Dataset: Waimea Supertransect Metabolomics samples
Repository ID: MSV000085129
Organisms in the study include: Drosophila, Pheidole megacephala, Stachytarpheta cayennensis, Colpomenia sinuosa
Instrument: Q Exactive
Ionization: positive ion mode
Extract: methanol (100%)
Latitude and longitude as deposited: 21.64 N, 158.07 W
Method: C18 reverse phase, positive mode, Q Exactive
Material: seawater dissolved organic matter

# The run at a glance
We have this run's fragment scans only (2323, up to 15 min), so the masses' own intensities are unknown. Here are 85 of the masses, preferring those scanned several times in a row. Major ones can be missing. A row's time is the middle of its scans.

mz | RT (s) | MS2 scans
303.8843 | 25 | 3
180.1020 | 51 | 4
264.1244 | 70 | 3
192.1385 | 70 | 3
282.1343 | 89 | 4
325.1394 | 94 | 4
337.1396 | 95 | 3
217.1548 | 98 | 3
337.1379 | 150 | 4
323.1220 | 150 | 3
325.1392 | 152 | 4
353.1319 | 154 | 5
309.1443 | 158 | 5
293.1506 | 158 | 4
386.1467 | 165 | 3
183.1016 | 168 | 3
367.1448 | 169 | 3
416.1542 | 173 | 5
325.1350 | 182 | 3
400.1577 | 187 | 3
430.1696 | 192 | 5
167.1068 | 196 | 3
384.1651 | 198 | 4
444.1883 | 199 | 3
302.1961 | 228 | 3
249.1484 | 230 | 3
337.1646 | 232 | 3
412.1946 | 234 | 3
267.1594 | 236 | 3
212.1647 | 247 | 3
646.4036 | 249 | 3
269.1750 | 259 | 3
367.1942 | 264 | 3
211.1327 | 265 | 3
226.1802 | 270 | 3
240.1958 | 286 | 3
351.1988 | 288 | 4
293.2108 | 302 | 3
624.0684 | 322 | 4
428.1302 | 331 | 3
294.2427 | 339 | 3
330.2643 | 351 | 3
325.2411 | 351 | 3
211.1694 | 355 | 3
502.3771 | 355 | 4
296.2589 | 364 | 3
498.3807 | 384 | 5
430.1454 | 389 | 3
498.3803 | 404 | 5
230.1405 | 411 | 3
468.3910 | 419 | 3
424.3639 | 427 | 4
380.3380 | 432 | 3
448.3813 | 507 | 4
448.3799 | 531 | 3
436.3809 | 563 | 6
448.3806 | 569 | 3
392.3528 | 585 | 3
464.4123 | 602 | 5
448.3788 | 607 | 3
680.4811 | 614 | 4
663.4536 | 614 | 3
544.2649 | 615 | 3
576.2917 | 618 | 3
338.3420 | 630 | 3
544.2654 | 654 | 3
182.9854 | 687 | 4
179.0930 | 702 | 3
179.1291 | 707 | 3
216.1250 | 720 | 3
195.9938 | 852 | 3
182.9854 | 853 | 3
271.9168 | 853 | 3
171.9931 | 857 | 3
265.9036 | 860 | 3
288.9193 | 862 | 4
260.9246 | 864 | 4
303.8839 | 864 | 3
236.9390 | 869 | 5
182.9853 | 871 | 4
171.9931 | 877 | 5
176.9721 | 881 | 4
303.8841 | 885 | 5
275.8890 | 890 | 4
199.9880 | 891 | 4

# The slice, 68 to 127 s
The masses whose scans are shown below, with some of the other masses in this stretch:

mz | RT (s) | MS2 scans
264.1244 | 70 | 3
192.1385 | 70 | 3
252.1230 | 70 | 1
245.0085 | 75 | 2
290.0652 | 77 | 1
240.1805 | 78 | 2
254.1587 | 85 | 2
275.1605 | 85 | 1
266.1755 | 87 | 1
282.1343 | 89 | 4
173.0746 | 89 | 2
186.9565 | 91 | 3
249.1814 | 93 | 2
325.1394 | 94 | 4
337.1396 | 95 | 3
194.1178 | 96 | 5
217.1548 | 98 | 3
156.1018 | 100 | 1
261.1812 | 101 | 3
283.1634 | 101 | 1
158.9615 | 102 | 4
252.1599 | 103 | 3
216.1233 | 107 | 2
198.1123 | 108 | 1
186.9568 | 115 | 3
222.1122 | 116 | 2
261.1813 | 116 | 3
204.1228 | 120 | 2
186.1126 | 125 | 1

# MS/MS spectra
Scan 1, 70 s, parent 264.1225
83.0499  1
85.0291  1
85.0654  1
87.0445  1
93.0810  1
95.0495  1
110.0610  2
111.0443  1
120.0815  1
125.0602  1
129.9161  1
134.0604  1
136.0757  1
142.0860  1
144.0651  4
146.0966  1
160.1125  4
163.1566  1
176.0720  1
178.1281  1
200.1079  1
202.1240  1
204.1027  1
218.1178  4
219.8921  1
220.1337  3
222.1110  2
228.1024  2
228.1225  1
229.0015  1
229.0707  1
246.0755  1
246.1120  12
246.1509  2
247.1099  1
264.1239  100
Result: Ion formula probably C14H18NO4+. This scan alone may not settle the call.
Annotated peaks:
m/z 83.0499 C5H7O+
m/z 85.0291 C4H5O2+
m/z 85.0654 C5H9O+
m/z 87.0445 C4H7O2+
m/z 95.0495 C6H7O+
m/z 110.0610 C6H8NO+
m/z 111.0443 C6H7O2+
m/z 120.0815 C8H10N+
m/z 125.0602 C7H9O2+
m/z 134.0604 C8H8NO+
m/z 136.0757 C8H10NO+
m/z 142.0860 C7H12NO2+
m/z 146.0966 C10H12N+
m/z 160.1125 C11H14N+
m/z 176.0720 C10H10NO2+
m/z 200.1079 C13H14NO+
m/z 202.1240 C13H16NO+
m/z 204.1027 C12H14NO2+
m/z 218.1178 C13H16NO2+
m/z 220.1337 C13H18NO2+
m/z 228.1024 C14H14NO2+
m/z 264.1239 precursor

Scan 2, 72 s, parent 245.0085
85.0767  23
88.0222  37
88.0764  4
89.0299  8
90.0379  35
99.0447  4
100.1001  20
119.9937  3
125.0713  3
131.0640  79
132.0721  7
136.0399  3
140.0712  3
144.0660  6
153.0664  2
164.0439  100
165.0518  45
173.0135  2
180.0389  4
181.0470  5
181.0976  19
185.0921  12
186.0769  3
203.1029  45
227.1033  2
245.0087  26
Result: Neutral losses: SO3 to 165.0518. Formula: undetermined. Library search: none.

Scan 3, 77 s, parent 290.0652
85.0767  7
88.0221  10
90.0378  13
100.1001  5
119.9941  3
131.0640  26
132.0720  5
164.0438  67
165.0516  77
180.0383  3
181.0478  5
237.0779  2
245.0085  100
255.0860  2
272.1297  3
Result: Neutral losses: C2H7N to 245.0085. Low-mass fragments fit 85.0767 C4H9N2+. Formula: undetermined. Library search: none.

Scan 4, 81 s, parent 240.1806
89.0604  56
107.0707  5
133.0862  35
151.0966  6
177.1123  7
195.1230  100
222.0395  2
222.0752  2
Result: [M+NH4]+ of C10H22O5, probably 3,6,9,12-Tetraoxatetradecan-1-ol, CCOCCOCCOCCOCCO. Likely class: Organooxygen compounds.
Chance of each structure for C10H22O5 [M+NH4]+:
3,6,9,12-Tetraoxatetradecan-1-ol, CCOCCOCCOCCOCCO 0.73
not listed 0.27
Annotated peaks:
m/z 89.0604 C4H9O2+
m/z 107.0707 C4H11O3+ from *OCCOCCO
m/z 151.0966 C6H15O4+ from *OCCOCCOCCO
m/z 177.1123 C8H17O4+
m/z 195.1230 C8H19O5+

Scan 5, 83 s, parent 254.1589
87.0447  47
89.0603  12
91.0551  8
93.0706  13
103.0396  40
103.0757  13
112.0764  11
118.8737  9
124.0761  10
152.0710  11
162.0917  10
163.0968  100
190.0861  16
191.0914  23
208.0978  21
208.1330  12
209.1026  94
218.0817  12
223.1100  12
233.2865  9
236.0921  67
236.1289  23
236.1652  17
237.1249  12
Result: C10H24NO6+; most likely C10H20O6 as [M+NH4]+. No structure assigned.
Annotated peaks:
m/z 87.0447 C4H7O2+
m/z 89.0603 C4H9O2+
m/z 91.0551 C7H7+
m/z 93.0706 C7H9+
m/z 103.0396 C4H7O3+
m/z 103.0757 C5H11O2+
m/z 152.0710 C8H10NO2+
m/z 163.0968 C7H15O4+
m/z 191.0914 C8H15O5+
m/z 209.1026 C8H17O6+

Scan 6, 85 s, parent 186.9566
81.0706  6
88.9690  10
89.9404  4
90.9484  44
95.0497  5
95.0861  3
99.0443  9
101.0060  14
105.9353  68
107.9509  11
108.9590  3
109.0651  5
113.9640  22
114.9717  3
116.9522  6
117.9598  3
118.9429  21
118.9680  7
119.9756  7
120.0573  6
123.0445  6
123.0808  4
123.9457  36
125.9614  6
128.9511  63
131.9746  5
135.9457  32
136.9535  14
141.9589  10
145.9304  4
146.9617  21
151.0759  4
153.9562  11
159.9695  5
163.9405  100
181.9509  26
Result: Likely inorganic or metal-containing ion.

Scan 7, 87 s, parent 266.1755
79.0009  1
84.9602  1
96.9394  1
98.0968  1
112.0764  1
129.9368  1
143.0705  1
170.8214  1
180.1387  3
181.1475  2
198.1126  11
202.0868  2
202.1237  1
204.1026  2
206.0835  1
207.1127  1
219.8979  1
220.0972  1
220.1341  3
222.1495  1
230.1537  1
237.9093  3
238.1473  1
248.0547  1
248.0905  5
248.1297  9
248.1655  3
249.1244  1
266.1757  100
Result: The ion is C15H24NO3+. This scan alone may not settle the call.
Annotated peaks:
m/z 98.0968 C6H12N+
m/z 112.0764 C6H10NO+
m/z 143.0705 C7H11O3+
m/z 180.1387 C11H18NO+
m/z 198.1126 C10H16NO3+
m/z 202.1237 C13H16NO+
m/z 204.1026 C12H14NO2+
m/z 220.1341 C13H18NO2+
m/z 222.1495 C13H20NO2+
m/z 248.1655 C15H22NO2+
m/z 266.1757 precursor

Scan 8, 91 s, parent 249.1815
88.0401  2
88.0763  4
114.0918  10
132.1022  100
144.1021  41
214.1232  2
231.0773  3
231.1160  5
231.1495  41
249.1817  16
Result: C11H25N2O4+; most likely C11H24N2O4 as [M+H]+. No structure assigned.
Chance of each structure for C11H24N2O4 [M+H]+:
CC(C)C(N)C(=O)OCCN(CCO)CCO (in silico) 0.10
not listed 0.90
Annotated peaks:
m/z 88.0763 C4H10NO+
m/z 114.0918 C6H12NO+
m/z 132.1022 C6H14NO2+
m/z 144.1021 C7H14NO2+
m/z 249.1817 precursor

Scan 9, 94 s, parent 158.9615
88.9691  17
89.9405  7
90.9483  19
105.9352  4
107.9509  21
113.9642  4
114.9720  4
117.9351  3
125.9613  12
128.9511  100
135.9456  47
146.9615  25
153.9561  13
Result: Likely salt cluster ion.

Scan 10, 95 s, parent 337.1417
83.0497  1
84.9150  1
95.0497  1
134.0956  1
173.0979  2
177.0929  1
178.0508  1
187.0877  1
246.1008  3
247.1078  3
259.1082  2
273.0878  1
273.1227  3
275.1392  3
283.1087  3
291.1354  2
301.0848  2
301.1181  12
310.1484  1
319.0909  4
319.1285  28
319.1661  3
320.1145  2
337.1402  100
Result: C16H21N2O6+; most likely C16H20N2O6 as [M+H]+. No structure assigned.

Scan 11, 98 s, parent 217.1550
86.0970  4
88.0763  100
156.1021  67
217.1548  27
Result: C10H21N2O3+; most likely C10H20N2O3 as [M+H]+. No structure assigned.
Annotated peaks:
m/z 86.0970 C5H12N+
m/z 88.0763 C4H10NO+
m/z 156.1021 C8H14NO2+
m/z 217.1548 precursor

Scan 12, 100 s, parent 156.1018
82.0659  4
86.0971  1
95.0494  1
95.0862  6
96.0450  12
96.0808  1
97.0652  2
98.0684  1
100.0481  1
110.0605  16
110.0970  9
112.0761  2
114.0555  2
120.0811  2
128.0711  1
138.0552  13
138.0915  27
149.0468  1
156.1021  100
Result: C8H14NO2+; most likely C8H13NO2 as [M+H]+. No structure assigned.
Annotated peaks:
m/z 82.0659 C5H8N+
m/z 86.0971 C5H12N+
m/z 95.0862 C7H11+
m/z 96.0450 C5H6NO+
m/z 97.0652 C6H9O+
m/z 110.0605 C6H8NO+
m/z 110.0970 C7H12N+
m/z 112.0761 C6H10NO+
m/z 114.0555 C5H8NO2+
m/z 120.0811 C8H10N+
m/z 138.0915 C8H12NO+
m/z 156.1021 precursor

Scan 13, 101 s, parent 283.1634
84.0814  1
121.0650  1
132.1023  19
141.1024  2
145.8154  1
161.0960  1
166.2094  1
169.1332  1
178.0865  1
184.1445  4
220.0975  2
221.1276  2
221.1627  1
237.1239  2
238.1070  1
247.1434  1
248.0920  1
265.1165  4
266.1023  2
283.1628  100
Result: The ion is C12H24N2NaO4+. This ion alone may not settle the call.
Annotated peaks:
m/z 84.0814 C5H10N+
m/z 121.0650 C8H9O+
m/z 132.1023 C6H14NO2+
m/z 141.1024 C7H13N2O+
m/z 161.0960 C11H13O+
m/z 178.0865 C10H12NO2+
m/z 221.1276 C10H18N2NaO2+
m/z 221.1627 C11H22N2NaO+
m/z 238.1070 C10H17NNaO4+
m/z 283.1628 precursor

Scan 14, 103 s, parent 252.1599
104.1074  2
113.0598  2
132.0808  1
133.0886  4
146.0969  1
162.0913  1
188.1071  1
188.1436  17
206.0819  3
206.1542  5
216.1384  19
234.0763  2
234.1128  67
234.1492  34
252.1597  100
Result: C14H22NO3+; most likely C14H21NO3 as [M+H]+. No structure assigned. Likely class: Carboxylic acids and derivatives.
Annotated peaks:
m/z 188.1436 C13H18N+
m/z 206.1542 C13H20NO+
m/z 216.1384 C14H18NO+
m/z 234.1492 C14H20NO2+
m/z 252.1597 precursor

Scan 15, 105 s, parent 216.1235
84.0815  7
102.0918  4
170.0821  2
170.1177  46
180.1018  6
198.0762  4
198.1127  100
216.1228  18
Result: C10H18NO4+; most likely C10H17NO4 as [M+H]+. No structure assigned.
Annotated peaks:
m/z 84.0815 C5H10N+
m/z 170.1177 C9H16NO2+
m/z 180.1018 C10H14NO2+
m/z 198.1127 C10H16NO3+
m/z 216.1228 precursor

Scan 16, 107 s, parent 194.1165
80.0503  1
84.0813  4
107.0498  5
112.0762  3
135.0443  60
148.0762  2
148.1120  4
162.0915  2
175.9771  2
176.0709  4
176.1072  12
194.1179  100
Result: C11H16NO2+; most likely C11H15NO2 as [M+H]+. No structure assigned.
Chance of each structure for C11H15NO2 [M+H]+:
2-phenyl-2-(propylamino)acetic acid, CCCNC(C(=O)O)c1ccccc1 0.14
2-phenyl-2-(trimethylazaniumyl)acetate, C[N+](C)(C)C(C(=O)[O-])c1ccccc1 0.07
not listed 0.79
Annotated peaks:
m/z 84.0813 C5H10N+
m/z 107.0498 C7H7O+
m/z 112.0762 C6H10NO+
m/z 135.0443 C8H7O2+
m/z 148.1120 C10H14N+
m/z 176.1072 C11H14NO+
m/z 194.1179 precursor

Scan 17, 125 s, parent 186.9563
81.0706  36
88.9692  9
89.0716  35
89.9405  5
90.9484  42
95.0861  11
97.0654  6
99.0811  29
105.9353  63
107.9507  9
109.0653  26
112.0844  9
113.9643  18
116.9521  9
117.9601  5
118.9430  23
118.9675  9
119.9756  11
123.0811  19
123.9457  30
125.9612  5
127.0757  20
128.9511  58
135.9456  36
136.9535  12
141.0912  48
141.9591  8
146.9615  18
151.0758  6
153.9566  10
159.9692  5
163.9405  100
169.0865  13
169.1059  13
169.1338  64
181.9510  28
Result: Likely inorganic or metal-containing ion.

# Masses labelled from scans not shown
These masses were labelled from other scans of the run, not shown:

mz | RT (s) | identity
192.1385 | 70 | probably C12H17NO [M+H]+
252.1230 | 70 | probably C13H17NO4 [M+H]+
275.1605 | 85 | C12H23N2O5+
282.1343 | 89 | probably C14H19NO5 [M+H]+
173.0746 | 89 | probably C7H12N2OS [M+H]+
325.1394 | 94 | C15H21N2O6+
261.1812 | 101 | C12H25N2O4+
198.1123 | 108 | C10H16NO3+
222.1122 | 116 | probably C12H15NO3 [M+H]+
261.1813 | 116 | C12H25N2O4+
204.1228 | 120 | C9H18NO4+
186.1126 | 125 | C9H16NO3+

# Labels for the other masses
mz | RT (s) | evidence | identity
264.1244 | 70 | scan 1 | tentatively C14H18NO4+
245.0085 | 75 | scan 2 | unlabelled
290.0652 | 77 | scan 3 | unlabelled
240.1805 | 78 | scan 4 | likely 3,6,9,12-Tetraoxatetradecan-1-ol, C10H22O5 [M+NH4]+, usually a lab contaminant
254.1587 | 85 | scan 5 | probably C10H20O6 [M+NH4]+
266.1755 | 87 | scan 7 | probably C15H24NO3+
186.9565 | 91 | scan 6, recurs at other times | probably an inorganic or metal-containing ion (perhaps background, or a peak's tail)
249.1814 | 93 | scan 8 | probably C11H24N2O4 [M+H]+
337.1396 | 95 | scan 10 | probably C16H20N2O6 [M+H]+
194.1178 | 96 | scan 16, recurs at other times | probably C11H15NO2 [M+H]+ (perhaps background, or a peak's tail)
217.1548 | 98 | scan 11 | probably C10H20N2O3 [M+H]+
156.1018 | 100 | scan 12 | probably C8H13NO2 [M+H]+
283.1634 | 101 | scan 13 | probably C12H24N2NaO4+
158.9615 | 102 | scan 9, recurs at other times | probably a salt cluster ion (perhaps background, or a peak's tail)
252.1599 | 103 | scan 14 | probably C14H21NO3 [M+H]+
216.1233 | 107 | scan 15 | probably C10H17NO4 [M+H]+
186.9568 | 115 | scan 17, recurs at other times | probably an inorganic or metal-containing ion (perhaps background, or a peak's tail)